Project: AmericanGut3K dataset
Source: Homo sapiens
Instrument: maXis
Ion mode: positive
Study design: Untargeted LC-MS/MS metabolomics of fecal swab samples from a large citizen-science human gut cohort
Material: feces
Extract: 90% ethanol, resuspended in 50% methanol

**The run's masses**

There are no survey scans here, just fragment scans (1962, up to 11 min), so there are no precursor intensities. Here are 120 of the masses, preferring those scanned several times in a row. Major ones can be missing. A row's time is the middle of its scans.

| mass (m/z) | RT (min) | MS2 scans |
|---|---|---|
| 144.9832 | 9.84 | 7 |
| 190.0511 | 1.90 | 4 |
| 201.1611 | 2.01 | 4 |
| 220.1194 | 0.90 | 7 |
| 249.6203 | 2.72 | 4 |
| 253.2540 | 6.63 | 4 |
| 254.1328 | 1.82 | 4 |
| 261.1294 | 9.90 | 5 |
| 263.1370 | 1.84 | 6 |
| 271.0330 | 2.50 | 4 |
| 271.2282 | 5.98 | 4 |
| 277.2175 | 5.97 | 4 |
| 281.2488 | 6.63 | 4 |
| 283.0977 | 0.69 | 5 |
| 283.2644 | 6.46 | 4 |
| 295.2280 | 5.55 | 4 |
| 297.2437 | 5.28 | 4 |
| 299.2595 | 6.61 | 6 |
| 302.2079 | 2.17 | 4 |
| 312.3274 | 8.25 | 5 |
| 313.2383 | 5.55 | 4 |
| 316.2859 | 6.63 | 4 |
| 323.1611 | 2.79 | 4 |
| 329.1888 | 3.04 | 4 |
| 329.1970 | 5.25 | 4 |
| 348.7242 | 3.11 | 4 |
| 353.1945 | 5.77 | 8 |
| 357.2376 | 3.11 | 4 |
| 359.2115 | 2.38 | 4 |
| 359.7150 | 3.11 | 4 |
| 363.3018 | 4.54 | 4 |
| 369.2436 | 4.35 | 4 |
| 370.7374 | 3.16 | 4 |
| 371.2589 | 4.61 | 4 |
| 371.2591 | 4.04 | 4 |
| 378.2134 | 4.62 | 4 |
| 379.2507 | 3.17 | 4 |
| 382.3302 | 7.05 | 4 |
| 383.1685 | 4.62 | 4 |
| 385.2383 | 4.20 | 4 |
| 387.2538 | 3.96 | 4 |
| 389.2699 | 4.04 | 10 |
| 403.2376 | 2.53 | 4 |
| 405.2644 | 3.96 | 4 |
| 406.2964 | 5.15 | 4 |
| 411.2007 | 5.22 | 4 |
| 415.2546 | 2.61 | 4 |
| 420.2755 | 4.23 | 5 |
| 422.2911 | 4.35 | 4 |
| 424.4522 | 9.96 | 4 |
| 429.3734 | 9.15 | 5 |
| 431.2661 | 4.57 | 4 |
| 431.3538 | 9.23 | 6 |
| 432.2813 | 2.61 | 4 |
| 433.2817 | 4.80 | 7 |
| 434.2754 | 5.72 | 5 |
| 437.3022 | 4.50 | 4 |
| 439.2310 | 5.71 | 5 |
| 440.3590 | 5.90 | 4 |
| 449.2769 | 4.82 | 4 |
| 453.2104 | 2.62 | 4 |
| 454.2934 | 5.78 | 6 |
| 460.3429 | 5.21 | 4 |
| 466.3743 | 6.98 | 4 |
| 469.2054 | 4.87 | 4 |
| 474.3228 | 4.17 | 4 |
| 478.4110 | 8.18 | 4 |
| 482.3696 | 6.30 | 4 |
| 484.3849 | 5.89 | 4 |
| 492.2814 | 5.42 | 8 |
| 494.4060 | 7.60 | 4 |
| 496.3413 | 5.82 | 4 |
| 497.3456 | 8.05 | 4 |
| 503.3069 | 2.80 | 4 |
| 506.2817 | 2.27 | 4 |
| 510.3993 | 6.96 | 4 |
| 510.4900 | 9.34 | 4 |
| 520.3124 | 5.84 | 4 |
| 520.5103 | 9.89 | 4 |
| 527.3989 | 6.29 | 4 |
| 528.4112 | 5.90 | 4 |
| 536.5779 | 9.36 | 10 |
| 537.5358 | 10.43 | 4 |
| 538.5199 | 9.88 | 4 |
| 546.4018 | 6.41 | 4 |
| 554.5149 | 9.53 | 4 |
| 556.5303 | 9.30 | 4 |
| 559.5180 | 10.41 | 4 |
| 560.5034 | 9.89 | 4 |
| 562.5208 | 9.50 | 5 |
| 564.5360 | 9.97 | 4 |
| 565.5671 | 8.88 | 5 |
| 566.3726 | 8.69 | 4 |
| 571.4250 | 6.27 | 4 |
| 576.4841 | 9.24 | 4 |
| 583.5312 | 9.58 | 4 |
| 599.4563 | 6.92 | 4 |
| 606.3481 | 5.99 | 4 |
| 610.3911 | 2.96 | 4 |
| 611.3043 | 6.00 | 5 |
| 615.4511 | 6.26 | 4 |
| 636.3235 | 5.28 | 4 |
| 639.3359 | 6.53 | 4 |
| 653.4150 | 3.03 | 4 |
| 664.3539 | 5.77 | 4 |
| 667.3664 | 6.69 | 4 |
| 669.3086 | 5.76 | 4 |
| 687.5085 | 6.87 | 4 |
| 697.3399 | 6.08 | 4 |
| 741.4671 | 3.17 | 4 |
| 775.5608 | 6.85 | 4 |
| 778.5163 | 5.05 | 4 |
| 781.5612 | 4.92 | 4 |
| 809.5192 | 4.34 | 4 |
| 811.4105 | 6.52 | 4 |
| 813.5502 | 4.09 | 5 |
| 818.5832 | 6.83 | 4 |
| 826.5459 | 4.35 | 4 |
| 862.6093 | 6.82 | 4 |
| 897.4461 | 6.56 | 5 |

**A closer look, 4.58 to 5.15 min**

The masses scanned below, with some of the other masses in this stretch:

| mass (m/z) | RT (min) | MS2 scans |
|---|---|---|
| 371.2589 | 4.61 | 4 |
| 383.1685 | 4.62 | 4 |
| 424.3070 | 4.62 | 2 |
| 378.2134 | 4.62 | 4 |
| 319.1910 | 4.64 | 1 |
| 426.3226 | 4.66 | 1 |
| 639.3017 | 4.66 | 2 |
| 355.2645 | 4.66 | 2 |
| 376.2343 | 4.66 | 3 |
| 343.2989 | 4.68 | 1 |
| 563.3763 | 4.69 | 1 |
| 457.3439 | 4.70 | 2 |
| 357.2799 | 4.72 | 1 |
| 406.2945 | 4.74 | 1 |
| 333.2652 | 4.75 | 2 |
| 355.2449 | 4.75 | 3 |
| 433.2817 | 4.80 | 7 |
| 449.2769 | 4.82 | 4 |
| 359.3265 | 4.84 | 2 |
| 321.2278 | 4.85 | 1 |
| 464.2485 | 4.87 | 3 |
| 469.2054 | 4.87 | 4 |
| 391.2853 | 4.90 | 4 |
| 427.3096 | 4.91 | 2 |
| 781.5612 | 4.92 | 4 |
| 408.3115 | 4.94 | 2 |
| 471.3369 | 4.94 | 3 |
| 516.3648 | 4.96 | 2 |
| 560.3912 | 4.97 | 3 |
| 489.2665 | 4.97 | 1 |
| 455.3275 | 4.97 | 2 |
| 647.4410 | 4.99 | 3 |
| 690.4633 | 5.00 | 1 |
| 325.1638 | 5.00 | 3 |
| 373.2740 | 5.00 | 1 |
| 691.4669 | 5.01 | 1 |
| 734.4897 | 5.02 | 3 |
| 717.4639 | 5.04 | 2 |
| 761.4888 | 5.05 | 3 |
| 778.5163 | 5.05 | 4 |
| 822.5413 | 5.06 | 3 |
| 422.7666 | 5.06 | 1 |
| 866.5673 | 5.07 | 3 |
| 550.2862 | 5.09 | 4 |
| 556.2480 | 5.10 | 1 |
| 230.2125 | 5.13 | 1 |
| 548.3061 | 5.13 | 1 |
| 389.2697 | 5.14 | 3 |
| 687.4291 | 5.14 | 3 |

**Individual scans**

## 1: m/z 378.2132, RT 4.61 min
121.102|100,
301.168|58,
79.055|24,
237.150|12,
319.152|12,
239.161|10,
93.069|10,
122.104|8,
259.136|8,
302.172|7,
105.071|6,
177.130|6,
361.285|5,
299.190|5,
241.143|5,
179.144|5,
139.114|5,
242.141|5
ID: Ion C17H32NO8+, likely [M+NH4]+ of C17H28O8; structure open. Estimated probability 0.94. Likely class: Carboxylic acids and derivatives.
Annotated peaks:
m/z 79.055 C6H7+
m/z 93.069 C7H9+
m/z 105.071 C8H9+
m/z 121.102 C9H13+
m/z 139.114 C9H15O+
m/z 177.130 C12H17O+
m/z 179.144 C12H19O+
m/z 237.150 C14H21O3+
m/z 241.143 C13H21O4+
m/z 242.141 C12H20NO4+
m/z 259.136 C16H19O3+
m/z 299.190 C16H27O5+ (loss of CH5NO3)
m/z 301.168 C15H25O6+ (loss of C2H7NO2)
Ranked candidates for C17H28O8 [M+NH4]+:
[5-acetyloxy-3,3-bis(2-acetyloxyethyl)pentyl] acetate, CC(=O)OCCC(CCOC(C)=O)(CCOC(C)=O)CCOC(C)=O: 14%
4,6,8-triacetyloxynonan-2-yl acetate, CC(=O)OC(C)CC(CC(CC(C)OC(C)=O)OC(C)=O)OC(C)=O: 11%
[(2R,3R,4R,5S)-3,4,5-triacetyloxynonan-2-yl] acetate, CCCCC(OC(C)=O)C(OC(C)=O)C(OC(C)=O)C(C)OC(C)=O: 6%
CC(=O)OCC(CCCCCC(COC(C)=O)OC(C)=O)OC(C)=O (in silico): 3%
other: 66%

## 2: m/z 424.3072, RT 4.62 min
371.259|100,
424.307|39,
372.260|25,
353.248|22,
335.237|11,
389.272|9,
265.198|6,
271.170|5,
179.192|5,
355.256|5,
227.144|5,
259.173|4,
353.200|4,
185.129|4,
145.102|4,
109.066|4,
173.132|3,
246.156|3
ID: Tentatively 7-Ketodeoxycholic acid, CC(CCC(=O)O)C1CCC2C3C(=O)CC4CC(O)CCC4(C)C3CC(O)C12C (C24H38O5, [M+NH4]+). Estimated probability 0.52. Likely class: Steroids and steroid derivatives.
Annotated peaks:
m/z 227.144 C16H19O+
m/z 335.237 C24H31O+
m/z 353.248 C24H33O2+
m/z 371.259 C24H35O3+ (loss of 2 H2O + NH3)
m/z 389.272 C24H37O4+ (loss of H2O + NH3)
m/z 424.307 C24H42NO5+ (precursor)
Ranked candidates for C24H38O5 [M+NH4]+:
7-Ketodeoxycholic acid, CC(CCC(=O)O)C1CCC2C3C(=O)CC4CC(O)CCC4(C)C3CC(O)C12C: 52%
CC(CCC(=O)O)C1CCC2C3C(O)CC4CC(O)CCC4(C)C3C(=O)CC12C: 4%
other: 44%

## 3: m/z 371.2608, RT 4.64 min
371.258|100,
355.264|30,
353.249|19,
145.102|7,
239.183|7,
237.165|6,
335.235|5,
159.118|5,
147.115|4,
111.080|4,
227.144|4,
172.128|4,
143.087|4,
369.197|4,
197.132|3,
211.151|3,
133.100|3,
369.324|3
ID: Appears at about the same time as scan 2, and the two masses fit one molecule, C24H38O5, as [M+NH4]+ there and [M+H-2H2O]+ here. The ion is then C24H35O3+.
Annotated peaks:
m/z 111.080 C7H11O+
m/z 143.087 C11H11+
m/z 145.102 C11H13+
m/z 159.118 C12H15+
m/z 197.132 C15H17+
m/z 211.151 C16H19+
m/z 227.144 C16H19O+
m/z 237.165 C18H21+
m/z 239.183 C18H23+
m/z 353.249 C24H33O2+ (loss of H2O)
m/z 371.258 C24H35O3+ (precursor)

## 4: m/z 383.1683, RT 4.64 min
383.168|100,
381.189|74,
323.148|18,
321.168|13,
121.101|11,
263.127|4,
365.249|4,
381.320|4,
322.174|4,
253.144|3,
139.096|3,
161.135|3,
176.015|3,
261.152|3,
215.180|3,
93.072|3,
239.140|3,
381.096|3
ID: Comes out with scan 1, and the two masses fit one molecule, C17H28O8, as [M+NH4]+ there and [M+Na]+ here. So this ion is probably C17H28NaO8+.

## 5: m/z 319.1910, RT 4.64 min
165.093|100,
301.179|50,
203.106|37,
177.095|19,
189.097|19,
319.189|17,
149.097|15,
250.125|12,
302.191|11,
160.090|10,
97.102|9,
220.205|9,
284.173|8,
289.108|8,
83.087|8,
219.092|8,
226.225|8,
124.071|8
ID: The ion is C19H27O4+. Estimated probability 0.95.
Annotated peaks:
m/z 83.087 C6H11+
m/z 97.102 C7H13+
m/z 149.097 C10H13O+
m/z 165.093 C10H13O2+
m/z 301.179 C19H25O3+ (loss of H2O)

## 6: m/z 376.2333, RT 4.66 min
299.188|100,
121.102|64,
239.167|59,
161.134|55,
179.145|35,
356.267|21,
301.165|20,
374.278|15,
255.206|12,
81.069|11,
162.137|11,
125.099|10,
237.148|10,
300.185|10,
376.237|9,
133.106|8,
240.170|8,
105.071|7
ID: Ion C18H34NO7+, likely [M+NH4]+ of C18H30O7; structure open. Estimated probability 0.96.
Annotated peaks:
m/z 105.071 C8H9+
m/z 121.102 C9H13+
m/z 161.134 C12H17+
m/z 179.145 C12H19O+
m/z 239.167 C14H23O3+
m/z 299.188 C16H27O5+ (loss of C2H7NO2)
m/z 300.185 C15H26NO5+ (loss of C3H8O2)
m/z 301.165 C15H25O6+ (loss of C3H9NO)
m/z 376.237 C18H34NO7+ (precursor)

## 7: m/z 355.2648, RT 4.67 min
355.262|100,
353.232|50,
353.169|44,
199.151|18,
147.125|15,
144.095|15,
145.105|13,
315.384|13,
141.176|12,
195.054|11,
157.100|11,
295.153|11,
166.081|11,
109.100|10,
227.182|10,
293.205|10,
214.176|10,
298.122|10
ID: Small ions: 147.125 C5H15N4O+.

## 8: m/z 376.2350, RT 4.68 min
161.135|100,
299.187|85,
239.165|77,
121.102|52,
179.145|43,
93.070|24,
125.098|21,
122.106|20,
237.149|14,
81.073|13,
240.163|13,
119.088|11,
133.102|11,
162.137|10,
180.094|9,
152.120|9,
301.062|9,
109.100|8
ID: Ion C18H34NO7+, likely [M+NH4]+ of C18H30O7; structure open. Estimated probability 0.94.
Annotated peaks:
m/z 93.070 C7H9+
m/z 119.088 C9H11+
m/z 121.102 C9H13+
m/z 125.098 C8H13O+
m/z 179.145 C12H19O+
m/z 239.165 C14H23O3+
m/z 240.163 C13H22NO3+
m/z 299.187 C16H27O5+ (loss of C2H7NO2)

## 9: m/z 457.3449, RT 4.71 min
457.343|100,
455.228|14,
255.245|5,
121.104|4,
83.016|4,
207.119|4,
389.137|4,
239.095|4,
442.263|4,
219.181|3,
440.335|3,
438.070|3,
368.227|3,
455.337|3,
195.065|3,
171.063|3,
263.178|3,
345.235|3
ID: No annotation.

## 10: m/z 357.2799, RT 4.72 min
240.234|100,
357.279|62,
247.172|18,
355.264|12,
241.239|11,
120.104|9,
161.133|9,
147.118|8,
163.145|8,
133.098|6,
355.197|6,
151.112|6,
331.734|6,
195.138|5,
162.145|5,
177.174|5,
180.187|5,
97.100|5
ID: Best ion formula, uncertain: C24H37O2+. A better scan would help confirm this. Much of the strong signal is not assigned to this ion.

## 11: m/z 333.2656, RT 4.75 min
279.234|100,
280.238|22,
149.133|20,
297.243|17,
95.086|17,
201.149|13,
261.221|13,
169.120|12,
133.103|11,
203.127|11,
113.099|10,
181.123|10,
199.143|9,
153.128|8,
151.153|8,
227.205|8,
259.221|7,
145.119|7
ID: Ion C18H37O5+, likely [M+H]+ of C18H36O5; structure open. A better scan would help confirm this. Estimated probability 0.76.
Annotated peaks:
m/z 95.086 C7H11+
m/z 149.133 C11H17+
m/z 153.128 C10H17O+
m/z 181.123 C11H17O2+
m/z 201.149 C11H21O3+
m/z 203.127 C10H19O4+
m/z 261.221 C18H29O+
m/z 279.234 C18H31O2+ (loss of 3 H2O)
m/z 297.243 C18H33O3+ (loss of 2 H2O)

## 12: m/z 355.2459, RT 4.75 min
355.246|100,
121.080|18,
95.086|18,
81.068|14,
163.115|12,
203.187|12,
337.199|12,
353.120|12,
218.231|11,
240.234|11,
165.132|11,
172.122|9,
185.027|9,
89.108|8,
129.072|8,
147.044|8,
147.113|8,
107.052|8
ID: Comes out with scan 11, and together they fit one molecule, C18H36O5, as [M+H]+ there and [M+Na]+ here. That would make the ion C18H36NaO5+.

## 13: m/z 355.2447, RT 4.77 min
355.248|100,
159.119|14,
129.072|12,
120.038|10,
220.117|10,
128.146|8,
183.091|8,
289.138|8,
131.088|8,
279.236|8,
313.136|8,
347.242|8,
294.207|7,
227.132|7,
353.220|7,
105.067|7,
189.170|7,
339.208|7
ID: Appears at about the same time as scan 11, and the two masses fit one molecule, C18H36O5, as [M+H]+ there and [M+Na]+ here. The ion is then C18H36NaO5+.

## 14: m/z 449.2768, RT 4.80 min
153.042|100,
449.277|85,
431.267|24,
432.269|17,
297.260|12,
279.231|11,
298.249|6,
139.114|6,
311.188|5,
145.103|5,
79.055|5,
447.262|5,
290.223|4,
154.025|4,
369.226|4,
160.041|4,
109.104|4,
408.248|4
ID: Losses from the precursor: H2O to 431.267. Candidate ion formulas, none certain: C23H37N4O5+ 0.45.

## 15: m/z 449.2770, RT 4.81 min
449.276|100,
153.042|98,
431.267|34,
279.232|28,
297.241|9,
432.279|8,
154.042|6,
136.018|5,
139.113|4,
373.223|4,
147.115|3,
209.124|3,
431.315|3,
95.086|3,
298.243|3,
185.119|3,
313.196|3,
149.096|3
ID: Losses from the precursor: H2O to 431.267. Candidate ion formulas, none certain: C23H37N4O5+ 0.38.

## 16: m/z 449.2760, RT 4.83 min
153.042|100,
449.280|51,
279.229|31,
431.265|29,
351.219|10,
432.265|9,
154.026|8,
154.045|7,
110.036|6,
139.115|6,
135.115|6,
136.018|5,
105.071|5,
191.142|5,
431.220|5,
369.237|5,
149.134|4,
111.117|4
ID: Losses from the precursor: H2O to 431.265. Small ions: 105.071 C8H9+. Candidate ion formulas, none certain: C23H37N4O5+ 0.27.

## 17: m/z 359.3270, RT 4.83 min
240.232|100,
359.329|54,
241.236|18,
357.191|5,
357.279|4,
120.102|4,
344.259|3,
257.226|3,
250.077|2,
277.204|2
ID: Best ion formula, uncertain: C20H43N2O3+. A better scan would help confirm this. Estimated probability 0.67.
Annotated peaks:
m/z 240.232 C15H30NO+
m/z 359.329 C20H43N2O3+ (precursor)

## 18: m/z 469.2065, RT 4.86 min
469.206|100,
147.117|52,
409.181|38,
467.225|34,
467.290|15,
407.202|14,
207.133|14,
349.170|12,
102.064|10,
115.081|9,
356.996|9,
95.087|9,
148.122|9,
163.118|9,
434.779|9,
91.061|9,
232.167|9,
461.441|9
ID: Best ion formula, uncertain: C21H34NaO10+. A better scan would help confirm this.

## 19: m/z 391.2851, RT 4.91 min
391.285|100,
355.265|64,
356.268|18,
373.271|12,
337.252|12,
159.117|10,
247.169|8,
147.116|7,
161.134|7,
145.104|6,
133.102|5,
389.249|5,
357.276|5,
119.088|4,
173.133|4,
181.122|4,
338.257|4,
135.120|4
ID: The ion is C24H39O4+. Estimated probability 1.00. Likely class: Steroids and steroid derivatives. Possibly formed in the source.
Annotated peaks:
m/z 119.088 C9H11+
m/z 159.117 C12H15+
m/z 161.134 C12H17+
m/z 173.133 C13H17+
m/z 247.169 C16H23O2+
m/z 337.252 C24H33O+ (loss of 3 H2O)
m/z 355.265 C24H35O2+ (loss of 2 H2O)
m/z 391.285 C24H39O4+ (precursor)

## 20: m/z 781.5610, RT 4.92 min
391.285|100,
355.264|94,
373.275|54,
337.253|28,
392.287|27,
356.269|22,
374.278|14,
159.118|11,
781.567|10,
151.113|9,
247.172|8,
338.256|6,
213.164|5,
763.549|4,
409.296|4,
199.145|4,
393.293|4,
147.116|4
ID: The ion is C48H77O8+. Estimated probability 1.00. Likely class: Steroids and steroid derivatives.
Annotated peaks:
m/z 147.116 C11H15+
m/z 151.113 C10H15O+
m/z 159.118 C12H15+
m/z 213.164 C16H21+
m/z 247.172 C16H23O2+
m/z 337.253 C24H33O+
m/z 355.264 C24H35O2+
m/z 373.275 C24H37O3+
m/z 391.285 C24H39O4+
m/z 409.296 C24H41O5+
m/z 763.549 C48H75O7+ (loss of H2O)
m/z 781.567 C48H77O8+ (precursor)

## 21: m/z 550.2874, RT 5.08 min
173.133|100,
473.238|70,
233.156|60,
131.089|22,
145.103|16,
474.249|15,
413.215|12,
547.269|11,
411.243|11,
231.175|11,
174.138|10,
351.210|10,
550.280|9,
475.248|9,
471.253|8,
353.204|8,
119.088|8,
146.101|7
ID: Best ion formula, uncertain: C25H44NO12+. A better scan would help confirm this. Estimated probability 0.82.
Annotated peaks:
m/z 119.088 C9H11+
m/z 145.103 C11H13+
m/z 173.133 C13H17+
m/z 231.175 C16H23O+
m/z 233.156 C15H21O2+
m/z 411.243 C22H35O7+
m/z 473.238 C23H37O10+ (loss of C2H7NO2)

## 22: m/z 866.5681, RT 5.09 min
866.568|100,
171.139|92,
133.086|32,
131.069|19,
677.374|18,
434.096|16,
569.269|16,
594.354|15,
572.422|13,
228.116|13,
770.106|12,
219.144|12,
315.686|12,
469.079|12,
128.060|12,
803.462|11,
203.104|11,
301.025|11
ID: Best ion formula, uncertain: C40H84NO18+. A better scan would help confirm this.

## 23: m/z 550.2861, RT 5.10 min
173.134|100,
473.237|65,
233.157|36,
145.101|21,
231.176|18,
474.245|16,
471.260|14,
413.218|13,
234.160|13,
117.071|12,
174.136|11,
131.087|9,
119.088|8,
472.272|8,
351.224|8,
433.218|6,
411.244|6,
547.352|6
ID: Best ion formula, uncertain: C25H44NO12+. A better scan would help confirm this. Estimated probability 0.90.
Annotated peaks:
m/z 117.071 C9H9+
m/z 119.088 C9H11+
m/z 131.087 C10H11+
m/z 145.101 C11H13+
m/z 173.134 C13H17+
m/z 231.176 C16H23O+
m/z 233.157 C15H21O2+
m/z 411.244 C22H35O7+
m/z 413.218 C21H33O8+
m/z 471.260 C24H39O9+ (loss of CH5NO3)
m/z 473.237 C23H37O10+ (loss of C2H7NO2)

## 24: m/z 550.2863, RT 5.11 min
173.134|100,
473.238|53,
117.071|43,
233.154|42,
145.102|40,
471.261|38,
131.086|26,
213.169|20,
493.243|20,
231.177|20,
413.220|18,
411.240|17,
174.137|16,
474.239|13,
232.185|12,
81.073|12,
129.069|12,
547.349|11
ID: Best ion formula, uncertain: C25H44NO12+. A better scan would help confirm this. Estimated probability 0.90.
Annotated peaks:
m/z 117.071 C9H9+
m/z 129.069 C10H9+
m/z 131.086 C10H11+
m/z 145.102 C11H13+
m/z 173.134 C13H17+
m/z 231.177 C16H23O+
m/z 233.154 C15H21O2+
m/z 411.240 C22H35O7+
m/z 413.220 C21H33O8+
m/z 471.261 C24H39O9+ (loss of CH5NO3)
m/z 473.238 C23H37O10+ (loss of C2H7NO2)

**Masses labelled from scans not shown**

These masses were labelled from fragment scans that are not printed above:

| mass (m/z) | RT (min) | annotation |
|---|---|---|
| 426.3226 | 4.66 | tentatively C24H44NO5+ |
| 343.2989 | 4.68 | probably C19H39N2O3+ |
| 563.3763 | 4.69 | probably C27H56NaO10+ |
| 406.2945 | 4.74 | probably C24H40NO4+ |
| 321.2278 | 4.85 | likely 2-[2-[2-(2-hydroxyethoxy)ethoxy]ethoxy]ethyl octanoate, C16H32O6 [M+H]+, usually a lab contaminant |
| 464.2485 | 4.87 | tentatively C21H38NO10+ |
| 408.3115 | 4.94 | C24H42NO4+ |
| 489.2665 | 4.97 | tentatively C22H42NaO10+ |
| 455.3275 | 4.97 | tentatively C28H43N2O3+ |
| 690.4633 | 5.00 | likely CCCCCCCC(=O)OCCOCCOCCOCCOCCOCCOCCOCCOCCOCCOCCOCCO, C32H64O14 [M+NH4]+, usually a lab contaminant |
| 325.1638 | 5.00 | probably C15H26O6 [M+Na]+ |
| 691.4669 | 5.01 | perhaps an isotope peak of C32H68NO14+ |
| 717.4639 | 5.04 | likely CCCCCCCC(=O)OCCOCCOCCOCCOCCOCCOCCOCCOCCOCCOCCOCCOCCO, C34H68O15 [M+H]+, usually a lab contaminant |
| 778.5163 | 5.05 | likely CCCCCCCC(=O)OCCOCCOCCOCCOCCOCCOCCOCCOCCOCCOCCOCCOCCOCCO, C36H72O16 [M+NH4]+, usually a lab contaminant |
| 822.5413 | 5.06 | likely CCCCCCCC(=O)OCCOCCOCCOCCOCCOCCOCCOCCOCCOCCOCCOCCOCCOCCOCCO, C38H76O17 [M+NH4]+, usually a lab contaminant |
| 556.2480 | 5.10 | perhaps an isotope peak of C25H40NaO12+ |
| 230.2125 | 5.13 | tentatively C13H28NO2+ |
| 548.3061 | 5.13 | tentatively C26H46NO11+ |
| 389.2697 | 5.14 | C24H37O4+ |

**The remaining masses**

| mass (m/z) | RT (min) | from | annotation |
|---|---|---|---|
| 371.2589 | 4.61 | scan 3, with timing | probably [M+H-2H2O]+ of the molecule that gives 424.3070 (tentatively 7-Ketodeoxycholic acid) |
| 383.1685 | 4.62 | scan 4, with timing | probably [M+Na]+ of the molecule that gives 378.2134 (C17H28O8) |
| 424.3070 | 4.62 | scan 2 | tentatively 7-Ketodeoxycholic acid, C24H38O5 [M+NH4]+ |
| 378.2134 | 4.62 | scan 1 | probably C17H28O8 [M+NH4]+ |
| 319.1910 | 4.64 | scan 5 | C19H27O4+ |
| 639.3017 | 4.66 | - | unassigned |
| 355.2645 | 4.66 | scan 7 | unassigned |
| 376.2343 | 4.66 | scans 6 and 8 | probably C18H30O7 [M+NH4]+ |
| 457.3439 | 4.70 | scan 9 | unassigned |
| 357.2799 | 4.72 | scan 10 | tentatively C24H37O2+ (the spectrum may be mixed) |
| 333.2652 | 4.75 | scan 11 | probably C18H36O5 [M+H]+ |
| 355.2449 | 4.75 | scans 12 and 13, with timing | probably [M+Na]+ of the molecule that gives 333.2652 (C18H36O5) |
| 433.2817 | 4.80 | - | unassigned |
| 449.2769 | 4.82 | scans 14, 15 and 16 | unassigned |
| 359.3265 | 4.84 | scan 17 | tentatively C20H43N2O3+ |
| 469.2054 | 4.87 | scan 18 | tentatively C21H34NaO10+ |
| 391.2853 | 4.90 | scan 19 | C24H39O4+ |
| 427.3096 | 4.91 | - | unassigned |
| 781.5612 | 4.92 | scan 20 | C48H77O8+ |
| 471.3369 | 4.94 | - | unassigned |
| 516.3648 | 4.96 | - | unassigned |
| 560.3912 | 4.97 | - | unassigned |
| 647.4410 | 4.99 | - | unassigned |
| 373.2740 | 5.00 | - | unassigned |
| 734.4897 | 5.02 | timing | probably [M+NH4]+ of the molecule that gives 717.4639 (C34H68O15), usually a lab contaminant |
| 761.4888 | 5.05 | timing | probably [M+H]+ of the molecule that gives 778.5163 (C36H72O16), usually a lab contaminant |
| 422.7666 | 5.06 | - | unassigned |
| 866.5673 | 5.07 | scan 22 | tentatively C40H84NO18+, in a PEG-type series, so probably a contaminant |
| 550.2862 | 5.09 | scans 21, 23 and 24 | tentatively C25H44NO12+ |
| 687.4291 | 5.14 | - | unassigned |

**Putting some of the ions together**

- At 4.62 min, 2 masses probably come from one molecule, tentatively 7-Ketodeoxycholic acid (C24H38O5): 424.3070 [M+NH4]+ and 371.2589 [M+H-2H2O]+.
- At 4.62 min, 2 masses probably come from one molecule, C17H28O8: 378.2134 [M+NH4]+ and 383.1685 [M+Na]+.
- At 4.75 min, 2 masses probably come from one molecule, C18H36O5: 333.2652 [M+H]+ and 355.2449 [M+Na]+.
- At 5.04 min, 2 masses probably come from one molecule, likely CCCCCCCC(=O)OCCOCCOCCOCCOCCOCCOCCOCCOCCOCCOCCOCCOCCO (C34H68O15), usually a lab contaminant: 717.4639 [M+H]+ and 734.4897 [M+NH4]+.
- At 5.05 min, 2 masses probably come from one molecule, likely CCCCCCCC(=O)OCCOCCOCCOCCOCCOCCOCCOCCOCCOCCOCCOCCOCCOCCO (C36H72O16), usually a lab contaminant: 778.5163 [M+NH4]+ and 761.4888 [M+H]+.